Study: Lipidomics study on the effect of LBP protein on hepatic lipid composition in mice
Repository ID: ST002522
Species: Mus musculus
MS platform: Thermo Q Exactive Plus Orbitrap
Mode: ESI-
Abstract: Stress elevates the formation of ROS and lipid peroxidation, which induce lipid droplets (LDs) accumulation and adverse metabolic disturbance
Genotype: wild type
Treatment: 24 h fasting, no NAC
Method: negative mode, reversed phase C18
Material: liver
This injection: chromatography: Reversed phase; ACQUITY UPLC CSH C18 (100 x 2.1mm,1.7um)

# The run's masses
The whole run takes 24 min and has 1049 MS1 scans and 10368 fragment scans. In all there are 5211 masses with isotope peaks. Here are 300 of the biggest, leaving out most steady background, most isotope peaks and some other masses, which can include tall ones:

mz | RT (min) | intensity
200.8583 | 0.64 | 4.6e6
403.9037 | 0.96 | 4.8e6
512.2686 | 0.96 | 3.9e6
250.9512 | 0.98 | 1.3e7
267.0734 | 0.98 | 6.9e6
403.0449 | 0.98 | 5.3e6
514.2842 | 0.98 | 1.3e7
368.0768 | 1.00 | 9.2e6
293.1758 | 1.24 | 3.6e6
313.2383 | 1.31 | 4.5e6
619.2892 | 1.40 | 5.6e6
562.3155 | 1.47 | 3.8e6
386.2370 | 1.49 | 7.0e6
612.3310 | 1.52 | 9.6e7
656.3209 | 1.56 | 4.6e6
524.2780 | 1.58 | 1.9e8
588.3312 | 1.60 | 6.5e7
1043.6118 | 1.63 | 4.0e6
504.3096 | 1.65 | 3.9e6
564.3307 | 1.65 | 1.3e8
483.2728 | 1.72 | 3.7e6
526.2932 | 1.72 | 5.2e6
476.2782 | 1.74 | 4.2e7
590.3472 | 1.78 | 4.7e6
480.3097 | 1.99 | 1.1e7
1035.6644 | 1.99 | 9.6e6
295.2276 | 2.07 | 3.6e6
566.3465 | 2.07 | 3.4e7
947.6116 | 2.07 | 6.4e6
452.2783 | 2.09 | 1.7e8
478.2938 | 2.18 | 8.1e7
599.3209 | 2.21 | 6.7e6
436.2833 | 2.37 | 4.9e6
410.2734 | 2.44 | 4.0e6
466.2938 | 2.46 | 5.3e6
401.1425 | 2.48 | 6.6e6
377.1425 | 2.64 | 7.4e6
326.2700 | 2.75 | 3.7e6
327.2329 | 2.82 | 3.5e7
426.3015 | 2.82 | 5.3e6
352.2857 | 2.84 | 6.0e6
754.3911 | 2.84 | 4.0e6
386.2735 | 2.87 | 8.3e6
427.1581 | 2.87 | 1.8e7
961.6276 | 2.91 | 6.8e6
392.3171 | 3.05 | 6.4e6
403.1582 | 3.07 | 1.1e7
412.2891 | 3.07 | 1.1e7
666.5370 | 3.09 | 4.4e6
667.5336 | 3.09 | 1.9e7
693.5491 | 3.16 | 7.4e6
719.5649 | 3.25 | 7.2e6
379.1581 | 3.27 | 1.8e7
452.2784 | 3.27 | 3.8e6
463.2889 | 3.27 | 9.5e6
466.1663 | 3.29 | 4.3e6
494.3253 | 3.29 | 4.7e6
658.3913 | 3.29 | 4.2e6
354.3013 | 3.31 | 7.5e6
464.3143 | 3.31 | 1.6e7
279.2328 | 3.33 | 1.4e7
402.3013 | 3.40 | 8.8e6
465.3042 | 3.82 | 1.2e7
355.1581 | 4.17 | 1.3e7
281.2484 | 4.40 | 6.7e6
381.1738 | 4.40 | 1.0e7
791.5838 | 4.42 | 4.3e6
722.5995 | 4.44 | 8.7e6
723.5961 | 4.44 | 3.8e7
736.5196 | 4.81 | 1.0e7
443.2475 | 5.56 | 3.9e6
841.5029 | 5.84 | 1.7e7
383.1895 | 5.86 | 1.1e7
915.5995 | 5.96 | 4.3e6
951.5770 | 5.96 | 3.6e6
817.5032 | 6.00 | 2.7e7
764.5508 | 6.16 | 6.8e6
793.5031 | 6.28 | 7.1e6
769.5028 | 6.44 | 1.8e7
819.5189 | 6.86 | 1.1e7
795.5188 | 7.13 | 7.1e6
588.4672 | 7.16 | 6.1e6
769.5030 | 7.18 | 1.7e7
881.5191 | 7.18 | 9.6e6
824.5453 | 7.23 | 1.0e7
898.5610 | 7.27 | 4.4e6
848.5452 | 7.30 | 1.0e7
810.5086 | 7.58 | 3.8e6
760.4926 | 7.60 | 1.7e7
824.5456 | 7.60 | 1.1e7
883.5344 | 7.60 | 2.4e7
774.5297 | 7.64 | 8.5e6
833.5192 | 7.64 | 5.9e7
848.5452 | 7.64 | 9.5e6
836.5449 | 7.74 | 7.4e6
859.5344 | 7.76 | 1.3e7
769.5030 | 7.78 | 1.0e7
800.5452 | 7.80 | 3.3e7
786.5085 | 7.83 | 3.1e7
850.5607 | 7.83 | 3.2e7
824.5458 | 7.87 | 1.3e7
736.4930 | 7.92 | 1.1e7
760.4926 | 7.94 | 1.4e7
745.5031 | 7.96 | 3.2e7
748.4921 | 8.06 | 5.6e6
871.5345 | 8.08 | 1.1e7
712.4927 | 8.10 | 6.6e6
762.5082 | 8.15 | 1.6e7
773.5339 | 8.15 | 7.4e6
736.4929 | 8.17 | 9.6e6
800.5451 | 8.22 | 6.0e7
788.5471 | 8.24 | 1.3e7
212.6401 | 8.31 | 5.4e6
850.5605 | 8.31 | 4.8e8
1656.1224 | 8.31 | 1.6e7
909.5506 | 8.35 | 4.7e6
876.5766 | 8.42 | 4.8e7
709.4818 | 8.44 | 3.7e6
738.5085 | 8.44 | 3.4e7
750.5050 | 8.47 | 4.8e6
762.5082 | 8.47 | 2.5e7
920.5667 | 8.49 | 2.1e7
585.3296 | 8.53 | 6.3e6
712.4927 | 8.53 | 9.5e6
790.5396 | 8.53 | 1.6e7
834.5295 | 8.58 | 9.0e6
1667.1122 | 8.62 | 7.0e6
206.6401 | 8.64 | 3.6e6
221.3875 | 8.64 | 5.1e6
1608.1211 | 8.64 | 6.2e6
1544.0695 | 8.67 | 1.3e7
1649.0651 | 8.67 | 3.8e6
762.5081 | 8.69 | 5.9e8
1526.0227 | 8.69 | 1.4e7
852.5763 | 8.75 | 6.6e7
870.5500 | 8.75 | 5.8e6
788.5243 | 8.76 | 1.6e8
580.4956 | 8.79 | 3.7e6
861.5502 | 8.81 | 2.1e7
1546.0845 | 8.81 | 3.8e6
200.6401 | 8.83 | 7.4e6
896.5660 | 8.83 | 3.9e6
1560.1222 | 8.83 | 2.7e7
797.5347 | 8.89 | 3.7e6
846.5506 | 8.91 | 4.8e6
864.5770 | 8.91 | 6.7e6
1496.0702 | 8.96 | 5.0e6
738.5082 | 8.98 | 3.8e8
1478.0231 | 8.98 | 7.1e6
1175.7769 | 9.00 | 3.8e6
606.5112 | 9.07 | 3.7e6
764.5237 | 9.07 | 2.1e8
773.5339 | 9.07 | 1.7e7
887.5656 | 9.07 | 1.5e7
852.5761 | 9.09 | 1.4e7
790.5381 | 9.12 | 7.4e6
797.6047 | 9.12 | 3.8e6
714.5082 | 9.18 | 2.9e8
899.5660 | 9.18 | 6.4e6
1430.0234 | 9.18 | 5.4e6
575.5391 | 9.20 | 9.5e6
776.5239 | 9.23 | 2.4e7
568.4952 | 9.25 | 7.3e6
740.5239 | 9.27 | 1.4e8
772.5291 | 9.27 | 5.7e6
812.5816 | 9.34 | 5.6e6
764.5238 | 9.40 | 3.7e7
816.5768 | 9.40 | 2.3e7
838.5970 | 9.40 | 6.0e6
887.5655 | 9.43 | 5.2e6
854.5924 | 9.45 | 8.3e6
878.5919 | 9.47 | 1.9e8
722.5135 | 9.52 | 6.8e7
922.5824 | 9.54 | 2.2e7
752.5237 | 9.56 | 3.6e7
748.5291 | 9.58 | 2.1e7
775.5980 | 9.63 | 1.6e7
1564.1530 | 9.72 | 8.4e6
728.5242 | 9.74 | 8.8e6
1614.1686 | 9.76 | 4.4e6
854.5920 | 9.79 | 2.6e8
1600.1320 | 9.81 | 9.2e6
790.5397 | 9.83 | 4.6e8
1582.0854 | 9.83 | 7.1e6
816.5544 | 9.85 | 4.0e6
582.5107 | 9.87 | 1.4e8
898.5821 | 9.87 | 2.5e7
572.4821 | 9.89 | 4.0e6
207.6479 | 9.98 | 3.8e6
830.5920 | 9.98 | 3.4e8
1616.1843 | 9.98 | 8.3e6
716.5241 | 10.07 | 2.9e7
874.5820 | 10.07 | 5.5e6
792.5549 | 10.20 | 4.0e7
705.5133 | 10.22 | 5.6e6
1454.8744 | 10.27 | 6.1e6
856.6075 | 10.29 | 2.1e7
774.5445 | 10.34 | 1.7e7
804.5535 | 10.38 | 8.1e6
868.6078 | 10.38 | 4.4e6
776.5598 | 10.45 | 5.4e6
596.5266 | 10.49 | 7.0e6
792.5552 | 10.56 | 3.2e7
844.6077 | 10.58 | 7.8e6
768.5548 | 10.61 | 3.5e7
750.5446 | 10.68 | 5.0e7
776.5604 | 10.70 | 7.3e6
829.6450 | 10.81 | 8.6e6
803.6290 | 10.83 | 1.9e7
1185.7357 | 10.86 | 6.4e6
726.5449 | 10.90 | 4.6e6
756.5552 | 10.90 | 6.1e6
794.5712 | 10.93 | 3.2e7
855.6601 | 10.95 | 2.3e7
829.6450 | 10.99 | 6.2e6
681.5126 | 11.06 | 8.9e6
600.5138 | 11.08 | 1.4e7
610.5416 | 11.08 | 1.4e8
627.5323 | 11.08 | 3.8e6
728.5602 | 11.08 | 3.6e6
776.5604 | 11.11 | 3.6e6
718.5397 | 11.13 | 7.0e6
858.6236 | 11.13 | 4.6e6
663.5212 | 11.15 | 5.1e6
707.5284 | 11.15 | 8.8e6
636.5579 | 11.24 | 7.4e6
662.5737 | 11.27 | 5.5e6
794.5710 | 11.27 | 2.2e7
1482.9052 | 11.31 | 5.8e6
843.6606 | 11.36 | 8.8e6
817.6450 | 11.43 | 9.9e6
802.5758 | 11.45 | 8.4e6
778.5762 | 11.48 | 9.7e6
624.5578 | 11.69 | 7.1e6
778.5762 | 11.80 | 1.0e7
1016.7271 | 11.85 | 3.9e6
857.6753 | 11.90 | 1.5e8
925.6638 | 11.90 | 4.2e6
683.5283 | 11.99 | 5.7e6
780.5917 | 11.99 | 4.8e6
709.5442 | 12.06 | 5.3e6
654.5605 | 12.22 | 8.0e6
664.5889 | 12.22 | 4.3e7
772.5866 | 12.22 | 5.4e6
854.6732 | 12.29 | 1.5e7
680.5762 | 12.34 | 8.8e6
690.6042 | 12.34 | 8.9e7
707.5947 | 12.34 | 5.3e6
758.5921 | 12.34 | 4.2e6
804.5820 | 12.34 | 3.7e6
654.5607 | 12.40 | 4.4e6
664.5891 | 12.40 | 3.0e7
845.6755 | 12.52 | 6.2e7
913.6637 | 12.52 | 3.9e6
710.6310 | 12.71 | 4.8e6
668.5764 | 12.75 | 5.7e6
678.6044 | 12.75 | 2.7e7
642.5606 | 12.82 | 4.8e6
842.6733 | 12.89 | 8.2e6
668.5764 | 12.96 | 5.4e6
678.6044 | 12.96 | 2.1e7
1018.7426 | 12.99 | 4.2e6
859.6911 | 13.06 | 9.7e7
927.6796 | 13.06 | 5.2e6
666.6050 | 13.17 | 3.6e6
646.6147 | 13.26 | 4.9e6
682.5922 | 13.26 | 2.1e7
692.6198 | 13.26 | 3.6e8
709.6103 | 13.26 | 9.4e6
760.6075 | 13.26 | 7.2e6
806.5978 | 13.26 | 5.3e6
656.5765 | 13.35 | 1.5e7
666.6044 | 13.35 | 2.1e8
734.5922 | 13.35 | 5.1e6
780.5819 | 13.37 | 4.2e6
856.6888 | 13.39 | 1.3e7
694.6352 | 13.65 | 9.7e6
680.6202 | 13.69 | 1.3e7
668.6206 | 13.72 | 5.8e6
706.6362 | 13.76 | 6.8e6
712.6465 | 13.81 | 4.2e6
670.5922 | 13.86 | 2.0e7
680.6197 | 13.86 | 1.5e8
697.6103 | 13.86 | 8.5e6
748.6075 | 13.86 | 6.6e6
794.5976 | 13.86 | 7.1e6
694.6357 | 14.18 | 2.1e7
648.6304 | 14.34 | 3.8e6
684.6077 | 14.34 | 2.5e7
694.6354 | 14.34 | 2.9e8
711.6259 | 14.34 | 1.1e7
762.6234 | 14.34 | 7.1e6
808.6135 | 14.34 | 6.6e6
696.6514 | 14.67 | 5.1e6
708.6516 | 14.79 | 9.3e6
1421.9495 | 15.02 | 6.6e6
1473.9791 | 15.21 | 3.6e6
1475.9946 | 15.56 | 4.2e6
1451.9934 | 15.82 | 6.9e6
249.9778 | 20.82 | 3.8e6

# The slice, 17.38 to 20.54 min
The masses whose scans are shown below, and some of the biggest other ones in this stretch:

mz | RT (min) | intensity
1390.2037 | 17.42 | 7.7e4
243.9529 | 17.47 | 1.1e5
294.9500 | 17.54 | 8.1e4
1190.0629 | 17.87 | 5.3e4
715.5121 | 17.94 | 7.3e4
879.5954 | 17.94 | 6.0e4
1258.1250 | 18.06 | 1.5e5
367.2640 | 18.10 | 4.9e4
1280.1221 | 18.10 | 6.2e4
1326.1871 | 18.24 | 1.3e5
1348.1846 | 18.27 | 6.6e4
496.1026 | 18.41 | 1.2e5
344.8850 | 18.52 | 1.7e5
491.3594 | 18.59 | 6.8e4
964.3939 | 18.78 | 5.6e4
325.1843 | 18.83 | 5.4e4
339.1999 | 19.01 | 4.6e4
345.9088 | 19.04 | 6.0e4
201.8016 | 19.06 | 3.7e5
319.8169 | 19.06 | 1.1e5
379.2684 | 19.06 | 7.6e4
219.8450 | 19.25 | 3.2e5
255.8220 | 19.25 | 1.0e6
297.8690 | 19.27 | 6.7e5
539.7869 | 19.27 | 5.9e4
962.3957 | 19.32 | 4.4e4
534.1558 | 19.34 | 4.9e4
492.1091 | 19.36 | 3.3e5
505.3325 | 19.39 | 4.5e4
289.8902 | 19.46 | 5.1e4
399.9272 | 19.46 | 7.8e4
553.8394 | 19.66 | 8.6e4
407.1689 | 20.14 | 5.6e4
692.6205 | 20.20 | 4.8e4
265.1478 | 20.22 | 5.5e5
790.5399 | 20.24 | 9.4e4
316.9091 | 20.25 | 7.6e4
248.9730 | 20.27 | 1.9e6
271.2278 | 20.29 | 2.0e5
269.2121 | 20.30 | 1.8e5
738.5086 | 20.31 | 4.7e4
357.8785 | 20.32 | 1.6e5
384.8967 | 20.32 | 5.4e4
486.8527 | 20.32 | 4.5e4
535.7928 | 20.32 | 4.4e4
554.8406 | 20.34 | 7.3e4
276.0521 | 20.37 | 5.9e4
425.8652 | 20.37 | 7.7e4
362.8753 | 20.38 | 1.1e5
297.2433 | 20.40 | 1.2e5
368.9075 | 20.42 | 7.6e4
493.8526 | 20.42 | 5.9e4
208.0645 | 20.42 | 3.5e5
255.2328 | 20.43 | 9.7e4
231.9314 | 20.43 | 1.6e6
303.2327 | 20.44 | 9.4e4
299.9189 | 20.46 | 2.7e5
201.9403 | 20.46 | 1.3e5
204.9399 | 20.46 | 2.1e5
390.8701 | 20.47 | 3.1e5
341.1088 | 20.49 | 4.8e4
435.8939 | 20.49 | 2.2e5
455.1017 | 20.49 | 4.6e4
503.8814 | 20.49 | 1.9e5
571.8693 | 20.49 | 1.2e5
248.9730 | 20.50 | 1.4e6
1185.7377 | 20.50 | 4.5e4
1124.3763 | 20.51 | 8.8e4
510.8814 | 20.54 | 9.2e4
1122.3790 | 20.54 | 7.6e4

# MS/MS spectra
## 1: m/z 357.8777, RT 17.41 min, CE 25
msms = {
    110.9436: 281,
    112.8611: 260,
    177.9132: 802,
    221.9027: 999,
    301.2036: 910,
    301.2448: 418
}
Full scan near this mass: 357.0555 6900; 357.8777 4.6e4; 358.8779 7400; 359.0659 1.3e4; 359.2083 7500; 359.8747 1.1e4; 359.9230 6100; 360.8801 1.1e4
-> Likely inorganic or metal-containing ion. A better scan would help confirm this. Confidence 0.78.

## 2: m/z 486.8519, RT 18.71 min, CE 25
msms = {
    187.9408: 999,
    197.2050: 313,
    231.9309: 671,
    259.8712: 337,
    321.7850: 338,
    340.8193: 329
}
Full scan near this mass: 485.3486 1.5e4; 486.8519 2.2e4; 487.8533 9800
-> Likely inorganic or metal-containing ion. Confidence 0.65.

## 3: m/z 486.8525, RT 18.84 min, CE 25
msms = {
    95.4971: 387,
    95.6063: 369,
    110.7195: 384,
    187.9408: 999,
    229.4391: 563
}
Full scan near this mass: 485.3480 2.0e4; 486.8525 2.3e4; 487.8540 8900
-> Likely inorganic or metal-containing ion. A better scan would help confirm this. Confidence 0.78.

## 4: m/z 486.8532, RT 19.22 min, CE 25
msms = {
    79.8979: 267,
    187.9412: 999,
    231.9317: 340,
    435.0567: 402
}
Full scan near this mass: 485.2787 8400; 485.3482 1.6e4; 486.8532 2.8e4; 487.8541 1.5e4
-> Likely inorganic or metal-containing ion. Confidence 0.65.

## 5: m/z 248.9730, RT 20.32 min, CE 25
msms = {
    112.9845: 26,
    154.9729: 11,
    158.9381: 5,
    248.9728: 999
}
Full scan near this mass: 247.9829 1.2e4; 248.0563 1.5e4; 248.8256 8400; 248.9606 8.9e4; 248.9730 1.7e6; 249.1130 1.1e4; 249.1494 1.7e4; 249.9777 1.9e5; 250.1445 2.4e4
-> Likely inorganic or metal-containing ion. A better scan would help confirm this. Confidence 0.78.

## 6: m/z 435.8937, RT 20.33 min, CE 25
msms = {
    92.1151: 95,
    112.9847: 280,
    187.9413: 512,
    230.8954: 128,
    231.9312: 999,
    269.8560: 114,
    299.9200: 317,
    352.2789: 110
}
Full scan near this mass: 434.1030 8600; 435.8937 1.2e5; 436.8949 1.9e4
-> Likely inorganic or metal-containing ion. Confidence 0.80.

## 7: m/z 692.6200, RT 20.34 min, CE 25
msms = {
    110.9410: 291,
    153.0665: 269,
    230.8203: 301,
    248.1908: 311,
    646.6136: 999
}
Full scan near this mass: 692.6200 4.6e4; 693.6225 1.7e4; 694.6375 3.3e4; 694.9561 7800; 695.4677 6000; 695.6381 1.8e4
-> Tentative composition C43H82NO5-. Some main peaks are unassigned, so the spectrum may be mixed.

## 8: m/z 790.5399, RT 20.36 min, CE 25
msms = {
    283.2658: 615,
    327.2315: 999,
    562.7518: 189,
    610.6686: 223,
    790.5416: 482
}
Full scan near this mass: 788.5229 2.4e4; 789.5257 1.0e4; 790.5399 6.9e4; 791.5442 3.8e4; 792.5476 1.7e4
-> Ion formula C45H77NO8P-; adduct and structure open.

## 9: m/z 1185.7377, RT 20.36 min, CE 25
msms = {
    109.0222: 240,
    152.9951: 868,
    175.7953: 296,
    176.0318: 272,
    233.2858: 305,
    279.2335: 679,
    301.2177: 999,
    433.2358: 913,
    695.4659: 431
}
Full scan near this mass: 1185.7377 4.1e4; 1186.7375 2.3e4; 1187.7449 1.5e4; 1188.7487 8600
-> Tentative composition C63H111O16P2-. Confidence 0.64.
Peaks: 152.9951 = C3H6O5P-; 279.2335 = C18H31O2-; 301.2177 = C20H29O2-; 433.2358 = C21H38O7P-; 695.4659 = C39H68O8P-
Candidates for C63H112O16P2 [M-H]-, with the chance of each: CCCCCC=CCC=CCCCCCCCC(=O)OCC(O)COP(=O)(O)OCC(O)COP(=O)(O)OCC(COC(=O)CCCCCCCC=CCC=CCCCCC)OC(=O)CCCCCCCC=CCC=CCCCCC, p=0.15; something else, p=0.85

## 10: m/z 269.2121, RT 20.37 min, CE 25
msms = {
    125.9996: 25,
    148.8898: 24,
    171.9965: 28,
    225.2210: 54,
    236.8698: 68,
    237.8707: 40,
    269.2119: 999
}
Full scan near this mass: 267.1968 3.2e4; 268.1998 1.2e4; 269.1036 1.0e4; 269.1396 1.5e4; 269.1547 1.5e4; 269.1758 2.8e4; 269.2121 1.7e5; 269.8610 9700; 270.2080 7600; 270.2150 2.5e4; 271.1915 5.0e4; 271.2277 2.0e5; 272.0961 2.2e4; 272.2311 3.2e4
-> Tentative composition C16H29O3-. A better scan would help confirm this.

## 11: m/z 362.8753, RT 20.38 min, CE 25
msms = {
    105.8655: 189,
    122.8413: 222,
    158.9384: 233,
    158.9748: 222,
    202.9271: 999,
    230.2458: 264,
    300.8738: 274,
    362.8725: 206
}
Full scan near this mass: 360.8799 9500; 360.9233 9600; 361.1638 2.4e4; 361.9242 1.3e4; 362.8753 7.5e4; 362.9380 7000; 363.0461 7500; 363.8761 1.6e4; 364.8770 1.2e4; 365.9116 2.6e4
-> Likely inorganic or metal-containing ion. Confidence 0.65.

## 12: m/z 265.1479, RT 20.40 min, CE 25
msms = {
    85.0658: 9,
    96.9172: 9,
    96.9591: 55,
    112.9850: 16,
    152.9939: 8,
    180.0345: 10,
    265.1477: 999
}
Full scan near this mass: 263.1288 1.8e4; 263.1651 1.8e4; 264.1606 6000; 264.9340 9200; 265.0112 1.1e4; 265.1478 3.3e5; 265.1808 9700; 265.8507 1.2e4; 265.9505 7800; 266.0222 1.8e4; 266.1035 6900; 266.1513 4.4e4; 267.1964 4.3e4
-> [M-H]- of C12H26O4S; a weak lead is Dodecyl sulfate, CCCCCCCCCCCCOS(=O)(=O)O or something close to it. A better scan would help confirm this. Confidence 0.69.
Peaks: 85.0658 = C5H9O-; 96.9591 = HO4S-; 265.1477 = precursor

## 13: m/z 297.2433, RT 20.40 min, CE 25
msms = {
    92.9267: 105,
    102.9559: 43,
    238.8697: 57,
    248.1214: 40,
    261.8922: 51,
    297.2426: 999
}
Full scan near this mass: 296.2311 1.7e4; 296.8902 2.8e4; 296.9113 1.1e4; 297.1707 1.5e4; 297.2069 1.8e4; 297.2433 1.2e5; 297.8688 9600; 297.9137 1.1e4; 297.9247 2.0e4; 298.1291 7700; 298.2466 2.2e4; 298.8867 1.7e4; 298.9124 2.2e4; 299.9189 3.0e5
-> Tentative composition C18H33O3-. A better scan would help confirm this.

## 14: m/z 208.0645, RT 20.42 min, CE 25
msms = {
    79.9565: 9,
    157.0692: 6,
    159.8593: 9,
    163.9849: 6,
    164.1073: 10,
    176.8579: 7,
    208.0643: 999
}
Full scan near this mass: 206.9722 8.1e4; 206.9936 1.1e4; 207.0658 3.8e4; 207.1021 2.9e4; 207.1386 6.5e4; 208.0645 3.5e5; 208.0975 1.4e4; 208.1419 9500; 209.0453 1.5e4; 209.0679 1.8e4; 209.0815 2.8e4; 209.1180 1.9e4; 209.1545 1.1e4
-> Likely inorganic or metal-containing ion. A better scan would help confirm this. Confidence 0.78.

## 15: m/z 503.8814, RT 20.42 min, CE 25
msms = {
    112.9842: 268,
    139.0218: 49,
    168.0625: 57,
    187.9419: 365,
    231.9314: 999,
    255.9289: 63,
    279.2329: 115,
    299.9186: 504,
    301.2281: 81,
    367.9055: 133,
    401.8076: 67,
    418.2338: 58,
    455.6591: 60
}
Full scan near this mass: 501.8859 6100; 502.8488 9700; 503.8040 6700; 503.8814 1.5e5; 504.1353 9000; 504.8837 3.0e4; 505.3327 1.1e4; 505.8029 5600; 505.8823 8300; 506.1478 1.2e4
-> Likely inorganic or metal-containing ion. Confidence 0.80.

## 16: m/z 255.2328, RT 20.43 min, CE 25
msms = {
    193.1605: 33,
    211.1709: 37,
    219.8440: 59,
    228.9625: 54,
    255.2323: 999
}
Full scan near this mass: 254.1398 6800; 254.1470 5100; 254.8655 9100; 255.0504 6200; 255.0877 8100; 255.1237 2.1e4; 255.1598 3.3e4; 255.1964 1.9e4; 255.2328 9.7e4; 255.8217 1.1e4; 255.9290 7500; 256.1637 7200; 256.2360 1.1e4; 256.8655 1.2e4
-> Tentative composition C16H31O2-. Possibly formed in the source.

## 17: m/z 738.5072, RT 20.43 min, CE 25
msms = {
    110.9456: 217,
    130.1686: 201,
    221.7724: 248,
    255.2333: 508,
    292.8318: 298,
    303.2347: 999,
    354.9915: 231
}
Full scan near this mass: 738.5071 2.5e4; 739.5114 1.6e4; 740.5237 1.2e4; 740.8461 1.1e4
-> Ion formula C41H73NO8P-; adduct and structure open. A better scan would help confirm this.

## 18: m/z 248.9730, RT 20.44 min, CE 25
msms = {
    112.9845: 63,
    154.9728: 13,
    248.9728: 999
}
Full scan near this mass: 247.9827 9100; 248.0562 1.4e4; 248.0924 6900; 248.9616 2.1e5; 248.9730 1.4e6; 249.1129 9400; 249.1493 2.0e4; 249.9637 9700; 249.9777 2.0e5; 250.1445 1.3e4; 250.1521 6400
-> Likely inorganic or metal-containing ion. A better scan would help confirm this. Confidence 0.78.

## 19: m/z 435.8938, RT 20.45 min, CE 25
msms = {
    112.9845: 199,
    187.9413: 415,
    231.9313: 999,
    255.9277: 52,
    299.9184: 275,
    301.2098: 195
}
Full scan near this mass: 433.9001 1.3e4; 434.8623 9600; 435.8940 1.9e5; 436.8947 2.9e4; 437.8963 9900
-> Likely inorganic or metal-containing ion. Confidence 0.80.

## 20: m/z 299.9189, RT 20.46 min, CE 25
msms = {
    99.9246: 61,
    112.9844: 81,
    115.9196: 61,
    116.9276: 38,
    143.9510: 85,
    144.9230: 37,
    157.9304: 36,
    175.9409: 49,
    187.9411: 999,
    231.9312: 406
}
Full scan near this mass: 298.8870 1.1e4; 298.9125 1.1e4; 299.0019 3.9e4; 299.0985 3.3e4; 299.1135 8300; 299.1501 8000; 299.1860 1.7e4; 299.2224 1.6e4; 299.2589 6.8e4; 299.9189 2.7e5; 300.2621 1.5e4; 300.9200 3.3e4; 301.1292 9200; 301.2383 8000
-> Likely inorganic or metal-containing ion. Confidence 0.80.

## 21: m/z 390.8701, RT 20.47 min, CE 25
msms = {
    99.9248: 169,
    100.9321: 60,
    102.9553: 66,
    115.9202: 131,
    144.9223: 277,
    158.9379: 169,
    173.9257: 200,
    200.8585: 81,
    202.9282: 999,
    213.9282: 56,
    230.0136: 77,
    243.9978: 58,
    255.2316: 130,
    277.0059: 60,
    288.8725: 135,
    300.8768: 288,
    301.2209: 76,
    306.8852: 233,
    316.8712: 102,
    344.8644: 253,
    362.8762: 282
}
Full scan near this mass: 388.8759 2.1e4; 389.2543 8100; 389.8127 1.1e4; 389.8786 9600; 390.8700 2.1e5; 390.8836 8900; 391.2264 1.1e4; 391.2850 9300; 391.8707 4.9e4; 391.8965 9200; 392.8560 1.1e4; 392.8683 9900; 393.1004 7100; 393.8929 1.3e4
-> Likely inorganic or metal-containing ion. Confidence 0.80.

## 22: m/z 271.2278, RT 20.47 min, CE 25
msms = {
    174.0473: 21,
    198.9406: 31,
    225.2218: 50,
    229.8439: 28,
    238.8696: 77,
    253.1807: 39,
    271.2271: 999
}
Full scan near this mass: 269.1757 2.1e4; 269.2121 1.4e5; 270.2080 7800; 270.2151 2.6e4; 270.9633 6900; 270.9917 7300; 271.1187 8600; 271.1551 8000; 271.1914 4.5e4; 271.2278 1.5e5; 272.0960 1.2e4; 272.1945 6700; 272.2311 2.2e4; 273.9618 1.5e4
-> Ion formula C16H31O3-; adduct and structure open. A better scan would help confirm this.

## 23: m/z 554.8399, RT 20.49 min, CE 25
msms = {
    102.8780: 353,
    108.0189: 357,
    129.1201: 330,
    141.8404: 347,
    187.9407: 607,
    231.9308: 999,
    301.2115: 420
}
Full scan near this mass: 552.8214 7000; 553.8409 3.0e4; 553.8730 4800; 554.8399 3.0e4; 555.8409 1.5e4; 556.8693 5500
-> Likely inorganic or metal-containing ion. Confidence 0.65.

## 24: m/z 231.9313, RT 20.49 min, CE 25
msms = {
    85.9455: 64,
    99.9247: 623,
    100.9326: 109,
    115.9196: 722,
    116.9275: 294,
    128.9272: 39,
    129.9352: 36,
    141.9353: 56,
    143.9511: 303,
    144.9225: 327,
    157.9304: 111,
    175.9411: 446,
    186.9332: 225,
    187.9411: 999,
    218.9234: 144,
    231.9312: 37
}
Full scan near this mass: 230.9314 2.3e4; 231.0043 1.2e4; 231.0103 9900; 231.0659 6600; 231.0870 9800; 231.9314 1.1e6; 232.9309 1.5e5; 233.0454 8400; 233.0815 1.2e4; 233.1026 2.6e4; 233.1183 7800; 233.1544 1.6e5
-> Likely inorganic or metal-containing ion. Confidence 0.80.

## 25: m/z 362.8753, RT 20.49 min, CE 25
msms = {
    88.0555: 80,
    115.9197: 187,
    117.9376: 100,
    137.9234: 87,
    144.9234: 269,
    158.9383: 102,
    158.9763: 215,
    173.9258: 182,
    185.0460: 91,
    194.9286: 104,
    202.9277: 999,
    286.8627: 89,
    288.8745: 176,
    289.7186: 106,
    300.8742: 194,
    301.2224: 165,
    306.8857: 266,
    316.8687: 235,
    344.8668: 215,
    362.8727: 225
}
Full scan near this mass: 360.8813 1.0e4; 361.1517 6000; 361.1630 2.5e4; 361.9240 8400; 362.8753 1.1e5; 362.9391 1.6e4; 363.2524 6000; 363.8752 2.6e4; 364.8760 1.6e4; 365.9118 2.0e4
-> Likely inorganic or metal-containing ion. Confidence 0.80.

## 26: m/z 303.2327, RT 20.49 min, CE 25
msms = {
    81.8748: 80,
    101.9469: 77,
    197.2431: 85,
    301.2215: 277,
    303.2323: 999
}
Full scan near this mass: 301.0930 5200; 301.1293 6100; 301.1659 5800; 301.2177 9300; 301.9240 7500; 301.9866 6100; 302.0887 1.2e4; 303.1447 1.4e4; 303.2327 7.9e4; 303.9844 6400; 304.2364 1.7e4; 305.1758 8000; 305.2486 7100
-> Tentative composition C20H31O2-. A better scan would help confirm this.

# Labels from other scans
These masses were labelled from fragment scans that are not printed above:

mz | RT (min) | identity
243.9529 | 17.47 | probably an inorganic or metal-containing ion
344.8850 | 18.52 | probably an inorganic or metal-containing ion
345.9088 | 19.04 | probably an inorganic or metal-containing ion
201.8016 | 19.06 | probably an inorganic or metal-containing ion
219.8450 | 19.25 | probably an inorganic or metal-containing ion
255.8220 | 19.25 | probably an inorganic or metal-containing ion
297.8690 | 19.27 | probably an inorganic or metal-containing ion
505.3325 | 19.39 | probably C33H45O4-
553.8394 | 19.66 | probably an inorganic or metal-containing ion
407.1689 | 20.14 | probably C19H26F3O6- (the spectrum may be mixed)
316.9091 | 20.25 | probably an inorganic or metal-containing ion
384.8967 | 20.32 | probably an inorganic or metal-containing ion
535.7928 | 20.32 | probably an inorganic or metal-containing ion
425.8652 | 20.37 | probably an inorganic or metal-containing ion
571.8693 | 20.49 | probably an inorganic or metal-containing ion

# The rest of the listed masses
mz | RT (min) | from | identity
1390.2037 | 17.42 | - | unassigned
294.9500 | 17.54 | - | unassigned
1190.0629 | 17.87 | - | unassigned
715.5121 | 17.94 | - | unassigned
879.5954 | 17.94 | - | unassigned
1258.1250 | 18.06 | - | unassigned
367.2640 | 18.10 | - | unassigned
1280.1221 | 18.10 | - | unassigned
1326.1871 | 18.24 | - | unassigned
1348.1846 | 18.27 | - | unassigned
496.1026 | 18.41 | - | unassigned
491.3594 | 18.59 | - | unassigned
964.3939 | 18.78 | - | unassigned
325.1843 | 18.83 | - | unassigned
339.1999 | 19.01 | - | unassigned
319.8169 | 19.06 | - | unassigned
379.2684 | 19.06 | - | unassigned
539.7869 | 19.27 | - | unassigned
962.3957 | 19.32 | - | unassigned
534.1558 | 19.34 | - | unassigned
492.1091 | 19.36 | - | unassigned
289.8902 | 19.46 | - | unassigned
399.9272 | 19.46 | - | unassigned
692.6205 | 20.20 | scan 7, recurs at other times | tentatively C43H82NO5- (the spectrum may be mixed) (perhaps background, or a peak's tail)
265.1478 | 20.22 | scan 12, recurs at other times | tentatively Dodecyl sulfate or an isomer, C12H26O4S [M-H]-, usually a lab contaminant (perhaps background, or a peak's tail)
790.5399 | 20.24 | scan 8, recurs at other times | probably C45H77NO8P- (perhaps background, or a peak's tail)
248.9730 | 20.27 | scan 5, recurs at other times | probably an inorganic or metal-containing ion (perhaps background, or a peak's tail)
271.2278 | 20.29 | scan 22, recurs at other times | probably C16H31O3- (perhaps background, or a peak's tail)
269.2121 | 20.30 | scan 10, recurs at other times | tentatively C16H29O3- (perhaps background, or a peak's tail)
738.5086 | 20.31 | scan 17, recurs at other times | probably C41H73NO8P- (perhaps background, or a peak's tail)
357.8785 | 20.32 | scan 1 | probably an inorganic or metal-containing ion
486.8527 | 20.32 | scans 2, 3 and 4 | probably an inorganic or metal-containing ion
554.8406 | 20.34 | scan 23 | probably an inorganic or metal-containing ion
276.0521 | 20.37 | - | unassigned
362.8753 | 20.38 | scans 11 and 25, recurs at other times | probably an inorganic or metal-containing ion (perhaps background, or a peak's tail)
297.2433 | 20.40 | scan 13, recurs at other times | tentatively C18H33O3- (perhaps background, or a peak's tail)
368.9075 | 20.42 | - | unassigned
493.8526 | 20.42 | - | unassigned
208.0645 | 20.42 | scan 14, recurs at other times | probably an inorganic or metal-containing ion (perhaps background, or a peak's tail)
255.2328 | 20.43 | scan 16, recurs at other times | tentatively C16H31O2- (perhaps background, or a peak's tail)
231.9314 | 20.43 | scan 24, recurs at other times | probably an inorganic or metal-containing ion (perhaps background, or a peak's tail)
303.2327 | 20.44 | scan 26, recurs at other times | tentatively C20H31O2- (perhaps background, or a peak's tail)
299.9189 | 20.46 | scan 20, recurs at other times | probably an inorganic or metal-containing ion (perhaps background, or a peak's tail)
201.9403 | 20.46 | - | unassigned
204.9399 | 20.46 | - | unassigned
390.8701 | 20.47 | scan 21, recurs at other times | probably an inorganic or metal-containing ion (perhaps background, or a peak's tail)
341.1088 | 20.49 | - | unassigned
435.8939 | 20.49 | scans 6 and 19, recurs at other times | probably an inorganic or metal-containing ion (perhaps background, or a peak's tail)
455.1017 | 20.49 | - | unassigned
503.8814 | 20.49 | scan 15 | probably an inorganic or metal-containing ion
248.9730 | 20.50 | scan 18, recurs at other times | probably an inorganic or metal-containing ion (perhaps background, or a peak's tail)
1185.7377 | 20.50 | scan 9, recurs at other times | tentatively C63H111O16P2- (perhaps background, or a peak's tail)
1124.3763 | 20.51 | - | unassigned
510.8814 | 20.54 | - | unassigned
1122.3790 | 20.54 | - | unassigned